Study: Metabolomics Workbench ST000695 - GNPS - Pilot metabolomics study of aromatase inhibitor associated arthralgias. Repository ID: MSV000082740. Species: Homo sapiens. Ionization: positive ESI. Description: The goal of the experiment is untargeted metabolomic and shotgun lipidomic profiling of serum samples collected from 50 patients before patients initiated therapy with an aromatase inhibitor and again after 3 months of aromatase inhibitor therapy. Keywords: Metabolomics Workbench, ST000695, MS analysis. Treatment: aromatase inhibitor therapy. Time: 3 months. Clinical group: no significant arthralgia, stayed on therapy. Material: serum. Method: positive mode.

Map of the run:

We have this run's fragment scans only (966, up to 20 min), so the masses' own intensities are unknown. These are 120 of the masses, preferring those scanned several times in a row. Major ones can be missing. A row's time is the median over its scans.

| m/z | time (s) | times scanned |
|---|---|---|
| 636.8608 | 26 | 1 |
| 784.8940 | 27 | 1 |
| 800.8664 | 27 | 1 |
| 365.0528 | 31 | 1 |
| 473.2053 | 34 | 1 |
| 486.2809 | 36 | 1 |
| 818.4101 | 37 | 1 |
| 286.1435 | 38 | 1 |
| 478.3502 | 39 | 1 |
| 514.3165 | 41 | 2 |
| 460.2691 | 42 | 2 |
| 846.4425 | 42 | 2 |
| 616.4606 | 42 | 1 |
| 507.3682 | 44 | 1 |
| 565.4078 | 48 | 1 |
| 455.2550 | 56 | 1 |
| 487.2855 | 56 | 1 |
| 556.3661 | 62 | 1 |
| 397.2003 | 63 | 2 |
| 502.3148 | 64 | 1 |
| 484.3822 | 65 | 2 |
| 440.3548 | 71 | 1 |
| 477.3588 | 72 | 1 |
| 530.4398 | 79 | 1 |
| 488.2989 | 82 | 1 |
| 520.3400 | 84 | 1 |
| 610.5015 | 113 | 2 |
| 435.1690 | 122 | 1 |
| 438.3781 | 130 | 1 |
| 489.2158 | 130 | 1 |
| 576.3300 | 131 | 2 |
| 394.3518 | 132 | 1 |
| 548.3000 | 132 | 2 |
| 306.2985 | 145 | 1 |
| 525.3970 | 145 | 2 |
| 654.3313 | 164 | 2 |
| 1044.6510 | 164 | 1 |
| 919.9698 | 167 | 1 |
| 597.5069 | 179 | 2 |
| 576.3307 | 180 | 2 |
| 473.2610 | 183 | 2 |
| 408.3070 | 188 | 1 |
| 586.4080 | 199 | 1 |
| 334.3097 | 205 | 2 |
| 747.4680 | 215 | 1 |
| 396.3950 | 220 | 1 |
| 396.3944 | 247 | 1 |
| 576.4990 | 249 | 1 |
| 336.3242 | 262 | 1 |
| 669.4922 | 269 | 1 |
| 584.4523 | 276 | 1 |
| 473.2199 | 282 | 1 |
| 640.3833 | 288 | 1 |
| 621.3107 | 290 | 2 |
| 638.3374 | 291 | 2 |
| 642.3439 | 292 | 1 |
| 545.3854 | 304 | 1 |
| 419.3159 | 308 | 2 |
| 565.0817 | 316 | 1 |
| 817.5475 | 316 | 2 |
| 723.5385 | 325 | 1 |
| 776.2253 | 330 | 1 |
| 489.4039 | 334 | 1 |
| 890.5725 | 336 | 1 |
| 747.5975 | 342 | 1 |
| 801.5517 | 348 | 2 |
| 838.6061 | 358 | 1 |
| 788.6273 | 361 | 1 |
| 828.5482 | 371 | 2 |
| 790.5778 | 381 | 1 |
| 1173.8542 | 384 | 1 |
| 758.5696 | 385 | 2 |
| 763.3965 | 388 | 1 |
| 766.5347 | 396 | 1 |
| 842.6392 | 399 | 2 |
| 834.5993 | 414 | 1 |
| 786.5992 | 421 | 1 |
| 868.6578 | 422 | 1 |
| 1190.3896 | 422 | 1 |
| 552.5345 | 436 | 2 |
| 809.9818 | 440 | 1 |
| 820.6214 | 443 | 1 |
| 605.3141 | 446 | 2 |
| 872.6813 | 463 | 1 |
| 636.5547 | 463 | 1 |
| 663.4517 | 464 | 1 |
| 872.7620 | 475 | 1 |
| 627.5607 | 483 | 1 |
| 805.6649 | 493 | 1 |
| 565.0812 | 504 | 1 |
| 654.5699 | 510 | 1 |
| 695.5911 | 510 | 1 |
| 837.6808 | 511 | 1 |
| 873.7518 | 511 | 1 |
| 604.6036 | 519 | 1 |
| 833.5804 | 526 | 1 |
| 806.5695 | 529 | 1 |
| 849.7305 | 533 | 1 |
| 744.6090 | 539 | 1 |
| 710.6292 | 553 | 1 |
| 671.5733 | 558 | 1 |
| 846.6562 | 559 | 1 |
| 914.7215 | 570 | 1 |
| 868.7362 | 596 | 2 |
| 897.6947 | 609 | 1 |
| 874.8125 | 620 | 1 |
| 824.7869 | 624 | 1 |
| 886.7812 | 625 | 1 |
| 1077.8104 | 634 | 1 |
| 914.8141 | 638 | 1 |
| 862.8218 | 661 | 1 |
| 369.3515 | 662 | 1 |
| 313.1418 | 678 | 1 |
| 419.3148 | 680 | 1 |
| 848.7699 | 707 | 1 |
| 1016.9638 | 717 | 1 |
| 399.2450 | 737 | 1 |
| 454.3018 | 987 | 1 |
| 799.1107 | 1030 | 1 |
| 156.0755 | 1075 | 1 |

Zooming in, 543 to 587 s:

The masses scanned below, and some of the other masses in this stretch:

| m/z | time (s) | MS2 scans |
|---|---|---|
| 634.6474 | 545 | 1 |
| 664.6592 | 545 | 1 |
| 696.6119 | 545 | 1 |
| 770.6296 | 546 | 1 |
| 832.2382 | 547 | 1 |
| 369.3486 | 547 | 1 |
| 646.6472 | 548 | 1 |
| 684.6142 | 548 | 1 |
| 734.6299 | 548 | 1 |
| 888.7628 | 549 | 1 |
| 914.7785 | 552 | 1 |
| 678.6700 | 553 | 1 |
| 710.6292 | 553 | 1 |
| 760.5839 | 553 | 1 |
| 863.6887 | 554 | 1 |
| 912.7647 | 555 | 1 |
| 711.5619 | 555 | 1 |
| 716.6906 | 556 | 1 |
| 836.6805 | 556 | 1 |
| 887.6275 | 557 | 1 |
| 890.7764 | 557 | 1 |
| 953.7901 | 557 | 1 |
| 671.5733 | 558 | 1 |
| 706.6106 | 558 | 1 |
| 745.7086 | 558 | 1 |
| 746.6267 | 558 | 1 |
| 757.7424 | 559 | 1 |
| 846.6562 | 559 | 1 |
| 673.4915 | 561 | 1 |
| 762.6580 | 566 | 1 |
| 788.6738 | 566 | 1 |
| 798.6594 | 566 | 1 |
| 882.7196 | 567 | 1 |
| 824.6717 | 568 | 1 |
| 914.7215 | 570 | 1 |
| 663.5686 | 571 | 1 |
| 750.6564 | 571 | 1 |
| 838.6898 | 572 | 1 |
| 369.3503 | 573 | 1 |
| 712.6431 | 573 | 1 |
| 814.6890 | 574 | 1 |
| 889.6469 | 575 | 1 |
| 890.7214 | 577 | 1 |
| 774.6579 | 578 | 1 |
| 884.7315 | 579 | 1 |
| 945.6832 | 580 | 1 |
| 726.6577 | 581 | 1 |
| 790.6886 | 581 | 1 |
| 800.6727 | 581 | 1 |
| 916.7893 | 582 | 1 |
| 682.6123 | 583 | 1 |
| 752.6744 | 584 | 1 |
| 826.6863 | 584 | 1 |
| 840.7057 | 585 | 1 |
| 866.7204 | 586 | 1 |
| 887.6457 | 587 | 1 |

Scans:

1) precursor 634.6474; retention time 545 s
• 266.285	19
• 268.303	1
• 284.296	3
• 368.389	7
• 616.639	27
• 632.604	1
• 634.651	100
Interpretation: Ion formula C42H84NO2+; adduct and structure open. (p = 1.00).
Fragment ions:
  634.651 C42H84NO2+ precursor
  616.639 C42H82NO+ loss of H2O
  368.389 C24H50NO+
  284.296 C18H38NO+
  266.285 C18H36N+

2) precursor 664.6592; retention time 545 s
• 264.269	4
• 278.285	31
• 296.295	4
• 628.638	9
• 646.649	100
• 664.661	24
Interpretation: Likely formula C43H85NO3 ([M+H]+, ion C43H86NO3+). (p = 0.99). Likely class: Sphingolipids.
Fragment ions:
  664.661 C43H86NO3+ precursor
  646.649 C43H84NO2+ loss of H2O
  628.638 C43H82NO+ loss of 2 H2O
  278.285 C19H36N+
  264.269 C18H34N+

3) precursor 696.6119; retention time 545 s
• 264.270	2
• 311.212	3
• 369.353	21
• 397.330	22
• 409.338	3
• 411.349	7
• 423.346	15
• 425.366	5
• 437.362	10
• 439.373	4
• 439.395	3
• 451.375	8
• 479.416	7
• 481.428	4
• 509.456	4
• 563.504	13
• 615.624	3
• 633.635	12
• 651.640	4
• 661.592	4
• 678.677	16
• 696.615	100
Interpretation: [M+NH4]+ of TG 39:1, C42H78O6 (rule-based lipid annotation).
Fragment ions:
  696.615 C42H82NO6+ precursor
  563.504 C36H67O4+ loss of C6H15NO2
  509.456 C32H61O4+ loss of C10H21NO2
  481.428 C30H57O4+
  437.362 C27H49O4+
  425.366 C26H49O4+
  423.346 C26H47O4+
  411.349 C25H47O4+
  397.330 C24H45O4+
  369.353 C27H45+
  311.212 C17H29NO4+•
  264.270 C18H34N+

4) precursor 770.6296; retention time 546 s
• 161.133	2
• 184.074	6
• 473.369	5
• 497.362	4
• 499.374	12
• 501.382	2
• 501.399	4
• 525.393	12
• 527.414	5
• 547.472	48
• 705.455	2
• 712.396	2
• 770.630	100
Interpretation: Tentative composition C48H84NO6+.
Fragment ions:
  770.630 C48H84NO6+ precursor
  547.472 C35H63O4+
  527.414 C34H55O4+
  525.393 C34H53O4+
  497.362 C32H49O4+
  161.133 C12H17+

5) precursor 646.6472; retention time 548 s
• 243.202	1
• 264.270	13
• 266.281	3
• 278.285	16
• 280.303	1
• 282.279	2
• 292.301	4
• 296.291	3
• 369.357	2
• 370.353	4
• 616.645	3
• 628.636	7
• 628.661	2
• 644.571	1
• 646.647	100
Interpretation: Comes out with scan 2, and together they fit one molecule, C43H85NO3, as [M+H]+ there and [M+H-H2O]+ here. So this ion is probably C43H84NO2+.
Fragment ions:
  646.647 C43H84NO2+ precursor
  616.645 C42H82NO+ loss of CH2O
  292.301 C20H38N+
  282.279 C18H36NO+
  278.285 C19H36N+
  264.270 C18H34N+

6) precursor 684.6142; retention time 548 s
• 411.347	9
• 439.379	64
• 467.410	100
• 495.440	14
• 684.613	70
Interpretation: [M+NH4]+ of TG 38:0, C41H78O6 (rule-based lipid annotation).
Fragment ions:
  684.613 C41H82NO6+ precursor
  495.440 C31H59O4+ loss of C10H23NO2
  467.410 C29H55O4+
  439.379 C27H51O4+
  411.347 C25H47O4+

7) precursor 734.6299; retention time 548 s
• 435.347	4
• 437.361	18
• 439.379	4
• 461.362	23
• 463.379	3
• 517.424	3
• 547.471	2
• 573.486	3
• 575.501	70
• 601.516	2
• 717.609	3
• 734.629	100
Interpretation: triacylglycerol; TG 42:3; C45H80O6; [M+NH4]+.
Fragment ions:
  734.629 C45H84NO6+ precursor
  717.609 C45H81O6+ loss of NH3
  575.501 C37H67O4+ loss of C8H17NO2
  463.379 C29H51O4+
  461.362 C29H49O4+
  439.379 C27H51O4+
  437.361 C27H49O4+
  435.347 C27H47O4+

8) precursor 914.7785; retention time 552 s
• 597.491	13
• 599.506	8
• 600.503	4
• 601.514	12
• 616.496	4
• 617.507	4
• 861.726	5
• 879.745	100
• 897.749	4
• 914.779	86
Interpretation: Likely formula C57H100O7 ([M+NH4]+, ion C57H104NO7+). (p = 0.96).
Fragment ions:
  914.779 C57H104NO7+ precursor
  879.745 C57H99O6+ loss of H2O + NH3
  600.503 C38H66NO4+
  599.506 C39H67O4+
  597.491 C39H65O4+

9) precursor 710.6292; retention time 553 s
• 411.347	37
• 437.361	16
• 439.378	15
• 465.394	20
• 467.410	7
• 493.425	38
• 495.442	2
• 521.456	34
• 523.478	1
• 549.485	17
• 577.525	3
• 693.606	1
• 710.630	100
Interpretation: triacylglycerol; TG 40:1; C43H80O6; [M+NH4]+.
Fragment ions:
  710.630 C43H84NO6+ precursor
  521.456 C33H61O4+ loss of C10H23NO2
  495.442 C31H59O4+
  493.425 C31H57O4+
  467.410 C29H55O4+
  465.394 C29H53O4+
  439.378 C27H51O4+
  437.361 C27H49O4+
  411.347 C25H47O4+

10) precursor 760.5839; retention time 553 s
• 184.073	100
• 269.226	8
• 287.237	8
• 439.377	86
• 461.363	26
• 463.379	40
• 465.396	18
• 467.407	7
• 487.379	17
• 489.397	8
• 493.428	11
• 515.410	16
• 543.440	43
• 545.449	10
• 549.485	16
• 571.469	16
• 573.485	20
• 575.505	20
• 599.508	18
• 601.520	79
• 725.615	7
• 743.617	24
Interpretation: PC 34:1, C42H82NO8P, [M+H]+; phosphatidylcholine by its class-specific fragments.
Fragment ions:
  601.520 C39H69O4+
  599.508 C39H67O4+
  575.505 C37H67O4+
  493.428 C31H57O4+
  465.396 C29H53O4+
  463.379 C29H51O4+
  439.377 C27H51O4+
  287.237 C20H31O+
  269.226 C20H29+
  184.073 C5H15NO4P+

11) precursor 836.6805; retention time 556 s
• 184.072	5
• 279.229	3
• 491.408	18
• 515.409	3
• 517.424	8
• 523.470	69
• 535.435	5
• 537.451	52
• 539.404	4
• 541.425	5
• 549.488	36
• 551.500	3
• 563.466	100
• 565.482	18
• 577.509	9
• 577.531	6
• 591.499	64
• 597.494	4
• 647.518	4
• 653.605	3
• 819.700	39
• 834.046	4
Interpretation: Tentative composition C53H90NO6+.
Fragment ions:
  591.499 C37H67O5+
  565.482 C35H65O5+
  563.466 C35H63O5+
  549.488 C35H65O4+
  541.425 C35H57O4+
  537.451 C33H61O5+
  535.435 C33H59O5+
  523.470 C33H63O4+
  517.424 C33H57O4+
  491.408 C31H55O4+

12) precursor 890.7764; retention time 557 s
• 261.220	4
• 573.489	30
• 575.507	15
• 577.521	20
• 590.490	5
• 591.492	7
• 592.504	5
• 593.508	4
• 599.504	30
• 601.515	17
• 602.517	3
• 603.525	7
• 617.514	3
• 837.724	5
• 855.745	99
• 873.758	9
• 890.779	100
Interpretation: Likely formula C55H100O7 ([M+NH4]+, ion C55H104NO7+). (p = 0.99).
Fragment ions:
  890.779 C55H104NO7+ precursor
  873.758 C55H101O7+ loss of NH3
  855.745 C55H99O6+ loss of H2O + NH3
  577.521 C37H69O4+
  575.507 C37H67O4+
  573.489 C37H65O4+

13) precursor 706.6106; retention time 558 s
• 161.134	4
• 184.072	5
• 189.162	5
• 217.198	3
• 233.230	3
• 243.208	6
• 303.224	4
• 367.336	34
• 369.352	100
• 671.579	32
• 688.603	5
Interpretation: [M+NH4]+ of CE 20:4;O, C47H76O3. (p = 0.97).
Fragment ions:
  688.603 C47H78NO2+ loss of H2O
  671.579 C47H75O2+ loss of H2O + NH3
  369.352 C27H45+
  367.336 C27H43+

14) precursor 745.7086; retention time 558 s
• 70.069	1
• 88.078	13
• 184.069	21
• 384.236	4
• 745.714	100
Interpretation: Tentative composition C49H93O4+. This scan alone may not settle the call.

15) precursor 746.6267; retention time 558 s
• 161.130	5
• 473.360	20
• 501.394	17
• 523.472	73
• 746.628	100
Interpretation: Likely formula C46H80O6 ([M+NH4]+, ion C46H84NO6+). (p = 0.94).
Fragment ions:
  746.628 C46H84NO6+ precursor
  523.472 C33H63O4+
  501.394 C32H53O4+
Chance of each structure for C46H80O6 [M+NH4]+:
  CCCCCCCCCCCCCCCC(=O)OCC(COC(=O)CCCCCCCCCCCCC)OC(=O)C(C)c1ccc(CC(C)C)cc1 (in silico) (0.15)
  CCCCCCCCCCCCCCCC(=O)OCC(COC(=O)C(C)c1ccc(CC(C)C)cc1)OC(=O)CCCCCCCCCCCCC (in silico) (0.04)
  none of these (0.81)

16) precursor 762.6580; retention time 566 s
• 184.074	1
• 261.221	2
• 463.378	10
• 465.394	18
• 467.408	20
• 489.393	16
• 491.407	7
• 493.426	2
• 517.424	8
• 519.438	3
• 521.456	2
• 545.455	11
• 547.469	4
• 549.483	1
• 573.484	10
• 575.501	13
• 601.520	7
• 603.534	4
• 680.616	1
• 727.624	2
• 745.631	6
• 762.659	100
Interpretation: Level 3: TG 44:3 | C47H84O6 | [M+NH4]+.
Fragment ions:
  762.659 C47H88NO6+ precursor
  727.624 C47H83O5+ loss of H2O + NH3
  680.616 C42H82NO5+ loss of C5H6O
  603.534 C39H71O4+ loss of C8H17NO2
  601.520 C39H69O4+ loss of C8H19NO2
  575.501 C37H67O4+ loss of C10H21NO2
  545.455 C35H61O4+
  521.456 C33H61O4+
  517.424 C33H57O4+
  493.426 C31H57O4+
  489.393 C31H53O4+
  467.408 C29H55O4+
  465.394 C29H53O4+
  463.378 C29H51O4+
  261.221 C18H29O+

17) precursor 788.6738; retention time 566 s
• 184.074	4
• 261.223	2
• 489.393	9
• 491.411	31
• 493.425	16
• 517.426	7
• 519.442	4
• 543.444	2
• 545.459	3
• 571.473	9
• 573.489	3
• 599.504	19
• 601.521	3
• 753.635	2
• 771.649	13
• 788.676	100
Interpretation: Level 3: TG 46:4 | C49H86O6 | [M+NH4]+.
Fragment ions:
  788.676 C49H90NO6+ precursor
  771.649 C49H87O6+ loss of NH3
  601.521 C39H69O4+ loss of C10H21NO2
  599.504 C39H67O4+ loss of C10H23NO2
  573.489 C37H65O4+
  571.473 C37H63O4+
  545.459 C35H61O4+
  543.444 C35H59O4+
  519.442 C33H59O4+
  517.426 C33H57O4+
  493.425 C31H57O4+
  491.411 C31H55O4+
  489.393 C31H53O4+
  261.223 C18H29O+

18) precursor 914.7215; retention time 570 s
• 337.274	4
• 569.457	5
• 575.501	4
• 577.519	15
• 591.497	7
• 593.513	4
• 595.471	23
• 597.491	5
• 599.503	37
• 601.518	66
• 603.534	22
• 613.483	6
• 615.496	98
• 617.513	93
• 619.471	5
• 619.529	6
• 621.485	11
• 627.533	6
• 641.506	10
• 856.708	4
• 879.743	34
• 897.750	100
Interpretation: Level 3: TG 56:11 | C59H92O6 | [M+NH4]+.
Fragment ions:
  627.533 C41H71O4+
  619.471 C41H63O4+
  617.513 C39H69O5+
  615.496 C39H67O5+
  613.483 C39H65O5+
  603.534 C39H71O4+
  601.518 C39H69O4+
  599.503 C39H67O4+
  597.491 C39H65O4+
  595.471 C39H63O4+
  577.519 C37H69O4+
  569.457 C37H61O4+

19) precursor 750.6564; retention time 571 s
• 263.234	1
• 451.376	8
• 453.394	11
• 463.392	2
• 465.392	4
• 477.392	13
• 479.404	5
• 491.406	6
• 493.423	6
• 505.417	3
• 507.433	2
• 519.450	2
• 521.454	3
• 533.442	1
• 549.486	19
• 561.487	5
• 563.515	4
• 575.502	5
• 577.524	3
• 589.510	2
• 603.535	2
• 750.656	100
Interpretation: [M+NH4]+ of TG 43:2, C46H84O6 (rule-based lipid annotation).
Fragment ions:
  750.656 C46H88NO6+ precursor
  603.535 C39H71O4+ loss of C7H17NO2
  589.510 C37H67NO4+•
  577.524 C37H69O4+ loss of C9H19NO2
  575.502 C37H67O4+ loss of C9H21NO2
  561.487 C36H65O4+ loss of C10H23NO2
  549.486 C35H65O4+
  507.433 C31H57NO4+•
  505.417 C31H55NO4+•
  477.392 C30H53O4+
  465.392 C29H53O4+
  453.394 C28H53O4+

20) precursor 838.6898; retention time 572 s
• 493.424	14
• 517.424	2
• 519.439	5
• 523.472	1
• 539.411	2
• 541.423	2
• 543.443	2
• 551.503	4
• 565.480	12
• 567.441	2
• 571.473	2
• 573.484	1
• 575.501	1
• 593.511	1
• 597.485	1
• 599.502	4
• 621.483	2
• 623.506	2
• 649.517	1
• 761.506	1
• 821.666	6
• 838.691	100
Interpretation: triacylglycerol; TG 50:7; C53H88O6; [M+NH4]+.
Fragment ions:
  838.691 C53H92NO6+ precursor
  821.666 C53H89O6+ loss of NH3
  649.517 C43H69O4+ loss of C10H23NO2
  623.506 C41H67O4+
  599.502 C39H67O4+
  571.473 C37H63O4+
  567.441 C37H59O4+
  551.503 C35H67O4+
  543.443 C35H59O4+
  539.411 C35H55O4+
  523.472 C33H63O4+
  519.439 C33H59O4+
  517.424 C33H57O4+
  493.424 C31H57O4+

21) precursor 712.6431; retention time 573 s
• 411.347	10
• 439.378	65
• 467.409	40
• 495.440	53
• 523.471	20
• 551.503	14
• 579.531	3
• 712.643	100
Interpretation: [M+NH4]+ of TG 40:0, C43H82O6 (rule-based lipid annotation). Sum composition; the individual chains are not resolved.
Fragment ions:
  712.643 C43H86NO6+ precursor
  551.503 C35H67O4+ loss of C8H19NO2
  523.471 C33H63O4+ loss of C10H23NO2
  495.440 C31H59O4+
  467.409 C29H55O4+
  439.378 C27H51O4+
  411.347 C25H47O4+

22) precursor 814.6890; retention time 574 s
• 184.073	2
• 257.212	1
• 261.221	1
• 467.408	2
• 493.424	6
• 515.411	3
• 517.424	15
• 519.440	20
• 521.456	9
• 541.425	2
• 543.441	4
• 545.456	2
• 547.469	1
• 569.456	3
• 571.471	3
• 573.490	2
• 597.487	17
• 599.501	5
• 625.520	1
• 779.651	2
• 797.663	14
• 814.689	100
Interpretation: Level 3: TG 48:5 | C51H88O6 | [M+NH4]+.
Fragment ions:
  814.689 C51H92NO6+ precursor
  797.663 C51H89O6+ loss of NH3
  625.520 C41H69O4+ loss of C10H23NO2
  599.501 C39H67O4+
  597.487 C39H65O4+
  573.490 C37H65O4+
  571.471 C37H63O4+
  569.456 C37H61O4+
  545.456 C35H61O4+
  543.441 C35H59O4+
  541.425 C35H57O4+
  521.456 C33H61O4+
  519.440 C33H59O4+
  517.424 C33H57O4+
  515.411 C33H55O4+
  493.424 C31H57O4+
  467.408 C29H55O4+
  261.221 C18H29O+
  257.212 C15H29O3+

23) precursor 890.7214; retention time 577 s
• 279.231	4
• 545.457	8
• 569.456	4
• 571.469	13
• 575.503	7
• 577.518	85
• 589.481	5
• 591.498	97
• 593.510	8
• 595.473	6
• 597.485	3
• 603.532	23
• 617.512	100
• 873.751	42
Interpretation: Tentative composition C57H96NO6+.
Fragment ions:
  617.512 C39H69O5+
  595.473 C39H63O4+
  591.498 C37H67O5+
  589.481 C37H65O5+
  577.518 C37H69O4+
  575.503 C37H67O4+
  545.457 C35H61O4+

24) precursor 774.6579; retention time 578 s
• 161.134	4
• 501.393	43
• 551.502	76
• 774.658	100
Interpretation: Likely formula C48H84O6 ([M+NH4]+, ion C48H88NO6+). (p = 0.95).
Fragment ions:
  774.658 C48H88NO6+ precursor
  551.502 C35H67O4+
  501.393 C32H53O4+
  161.134 C12H17+

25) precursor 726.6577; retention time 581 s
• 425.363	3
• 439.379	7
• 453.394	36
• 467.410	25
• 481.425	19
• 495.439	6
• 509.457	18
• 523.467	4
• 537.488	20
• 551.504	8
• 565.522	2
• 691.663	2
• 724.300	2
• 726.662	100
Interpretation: [M+NH4]+ of TG 41:0, C44H84O6 (rule-based lipid annotation).
Fragment ions:
  726.662 C44H88NO6+ precursor
  565.522 C36H69O4+ loss of C8H19NO2
  551.504 C35H67O4+ loss of C9H21NO2
  537.488 C34H65O4+ loss of C10H23NO2
  509.457 C32H61O4+
  495.439 C31H59O4+
  481.425 C30H57O4+
  467.410 C29H55O4+
  453.394 C28H53O4+
  439.379 C27H51O4+
  425.363 C26H49O4+

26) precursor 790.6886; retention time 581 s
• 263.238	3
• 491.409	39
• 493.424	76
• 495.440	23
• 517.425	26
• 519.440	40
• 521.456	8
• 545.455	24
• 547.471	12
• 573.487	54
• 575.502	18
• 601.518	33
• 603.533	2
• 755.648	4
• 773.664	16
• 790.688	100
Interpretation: [M+NH4]+ of TG 46:3, C49H88O6 (rule-based lipid annotation).
Fragment ions:
  790.688 C49H92NO6+ precursor
  773.664 C49H89O6+ loss of NH3
  601.518 C39H69O4+ loss of C10H23NO2
  575.502 C37H67O4+
  573.487 C37H65O4+
  547.471 C35H63O4+
  545.455 C35H61O4+
  521.456 C33H61O4+
  519.440 C33H59O4+
  517.425 C33H57O4+
  495.440 C31H59O4+
  493.424 C31H57O4+
  491.409 C31H55O4+

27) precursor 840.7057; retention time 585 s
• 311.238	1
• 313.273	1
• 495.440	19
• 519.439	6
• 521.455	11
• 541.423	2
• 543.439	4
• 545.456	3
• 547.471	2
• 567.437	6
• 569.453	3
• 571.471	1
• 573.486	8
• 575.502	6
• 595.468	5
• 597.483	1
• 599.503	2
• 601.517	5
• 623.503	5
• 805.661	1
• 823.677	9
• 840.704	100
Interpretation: Lipid: TG 50:6 (C53H90O6, [M+NH4]+).
Fragment ions:
  840.704 C53H94NO6+ precursor
  623.503 C41H67O4+
  601.517 C39H69O4+
  599.503 C39H67O4+
  575.502 C37H67O4+
  573.486 C37H65O4+
  571.471 C37H63O4+
  547.471 C35H63O4+
  545.456 C35H61O4+
  543.439 C35H59O4+
  521.455 C33H61O4+
  519.439 C33H59O4+
  495.440 C31H59O4+
  313.273 C19H37O3+
  311.238 C22H31O+

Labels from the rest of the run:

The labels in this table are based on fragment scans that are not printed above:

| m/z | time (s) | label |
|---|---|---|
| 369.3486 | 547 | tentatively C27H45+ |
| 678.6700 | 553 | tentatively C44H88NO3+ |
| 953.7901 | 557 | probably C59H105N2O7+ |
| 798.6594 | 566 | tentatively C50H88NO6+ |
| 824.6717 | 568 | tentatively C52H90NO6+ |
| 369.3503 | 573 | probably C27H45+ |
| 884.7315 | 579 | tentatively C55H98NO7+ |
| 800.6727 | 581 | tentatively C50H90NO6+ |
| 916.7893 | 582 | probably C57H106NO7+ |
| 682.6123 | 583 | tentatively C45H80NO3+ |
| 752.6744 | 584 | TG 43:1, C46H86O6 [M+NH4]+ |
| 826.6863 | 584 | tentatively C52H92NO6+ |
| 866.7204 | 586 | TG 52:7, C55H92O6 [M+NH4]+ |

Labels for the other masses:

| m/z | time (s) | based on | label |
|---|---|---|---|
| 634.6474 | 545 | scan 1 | C42H84NO2+ |
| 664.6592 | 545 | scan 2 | probably C43H85NO3 [M+H]+ |
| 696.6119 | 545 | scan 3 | TG 39:1, C42H78O6 [M+NH4]+ |
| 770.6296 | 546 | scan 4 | tentatively C48H84NO6+ |
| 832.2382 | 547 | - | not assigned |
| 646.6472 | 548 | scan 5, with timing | probably [M+H-H2O]+ of the molecule that gives 664.6592 (C43H85NO3) |
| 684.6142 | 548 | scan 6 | TG 38:0, C41H78O6 [M+NH4]+ |
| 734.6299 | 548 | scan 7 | TG 42:3, C45H80O6 [M+NH4]+ |
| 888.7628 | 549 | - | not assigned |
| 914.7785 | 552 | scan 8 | probably C57H100O7 [M+NH4]+ |
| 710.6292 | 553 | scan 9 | TG 40:1, C43H80O6 [M+NH4]+ |
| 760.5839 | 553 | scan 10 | PC 34:1, C42H82NO8P [M+H]+ |
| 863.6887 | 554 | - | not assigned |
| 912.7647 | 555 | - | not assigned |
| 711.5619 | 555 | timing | probably [M+Na]+ of the molecule that gives 706.6106 (CE 20:4;O) |
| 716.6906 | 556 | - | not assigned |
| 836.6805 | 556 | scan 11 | tentatively C53H90NO6+ |
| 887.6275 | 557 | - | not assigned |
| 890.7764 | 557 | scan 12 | probably C55H100O7 [M+NH4]+ |
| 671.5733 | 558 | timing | probably [M+H-H2O]+ of the molecule that gives 706.6106 (CE 20:4;O) |
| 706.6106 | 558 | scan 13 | CE 20:4;O, C47H76O3 [M+NH4]+ |
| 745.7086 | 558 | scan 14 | tentatively C49H93O4+ |
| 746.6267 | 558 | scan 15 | probably C46H80O6 [M+NH4]+ |
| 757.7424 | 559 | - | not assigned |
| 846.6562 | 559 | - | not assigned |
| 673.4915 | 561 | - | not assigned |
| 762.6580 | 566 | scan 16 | TG 44:3, C47H84O6 [M+NH4]+ |
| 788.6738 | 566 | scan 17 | TG 46:4, C49H86O6 [M+NH4]+ |
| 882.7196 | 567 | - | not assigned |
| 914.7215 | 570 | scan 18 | TG 56:11, C59H92O6 [M+NH4]+ |
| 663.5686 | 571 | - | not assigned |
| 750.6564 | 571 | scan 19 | TG 43:2, C46H84O6 [M+NH4]+ |
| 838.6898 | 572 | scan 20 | TG 50:7, C53H88O6 [M+NH4]+ |
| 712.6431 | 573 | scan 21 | TG 40:0, C43H82O6 [M+NH4]+ |
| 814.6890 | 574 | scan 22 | TG 48:5, C51H88O6 [M+NH4]+ |
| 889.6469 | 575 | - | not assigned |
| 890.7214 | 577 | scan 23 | tentatively C57H96NO6+ |
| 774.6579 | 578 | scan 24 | probably C48H84O6 [M+NH4]+ |
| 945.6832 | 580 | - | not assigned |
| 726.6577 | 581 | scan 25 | TG 41:0, C44H84O6 [M+NH4]+ |
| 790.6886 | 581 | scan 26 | TG 46:3, C49H88O6 [M+NH4]+ |
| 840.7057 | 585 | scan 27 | TG 50:6, C53H90O6 [M+NH4]+ |
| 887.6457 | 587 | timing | probably [M+K]+ of the molecule that gives 866.7204 (TG 52:7) |

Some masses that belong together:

- At 545 s, 2 masses probably come from one molecule, C43H85NO3: 664.6592 [M+H]+ and 646.6472 [M+H-H2O]+.
- At 558 s, 3 masses probably come from one molecule, CE 20:4;O (C47H76O3): 706.6106 [M+NH4]+, 711.5619 [M+Na]+ and 671.5733 [M+H-H2O]+.
- At 586 s, 2 masses probably come from one molecule, TG 52:7 (C55H92O6): 866.7204 [M+NH4]+ and 887.6457 [M+K]+.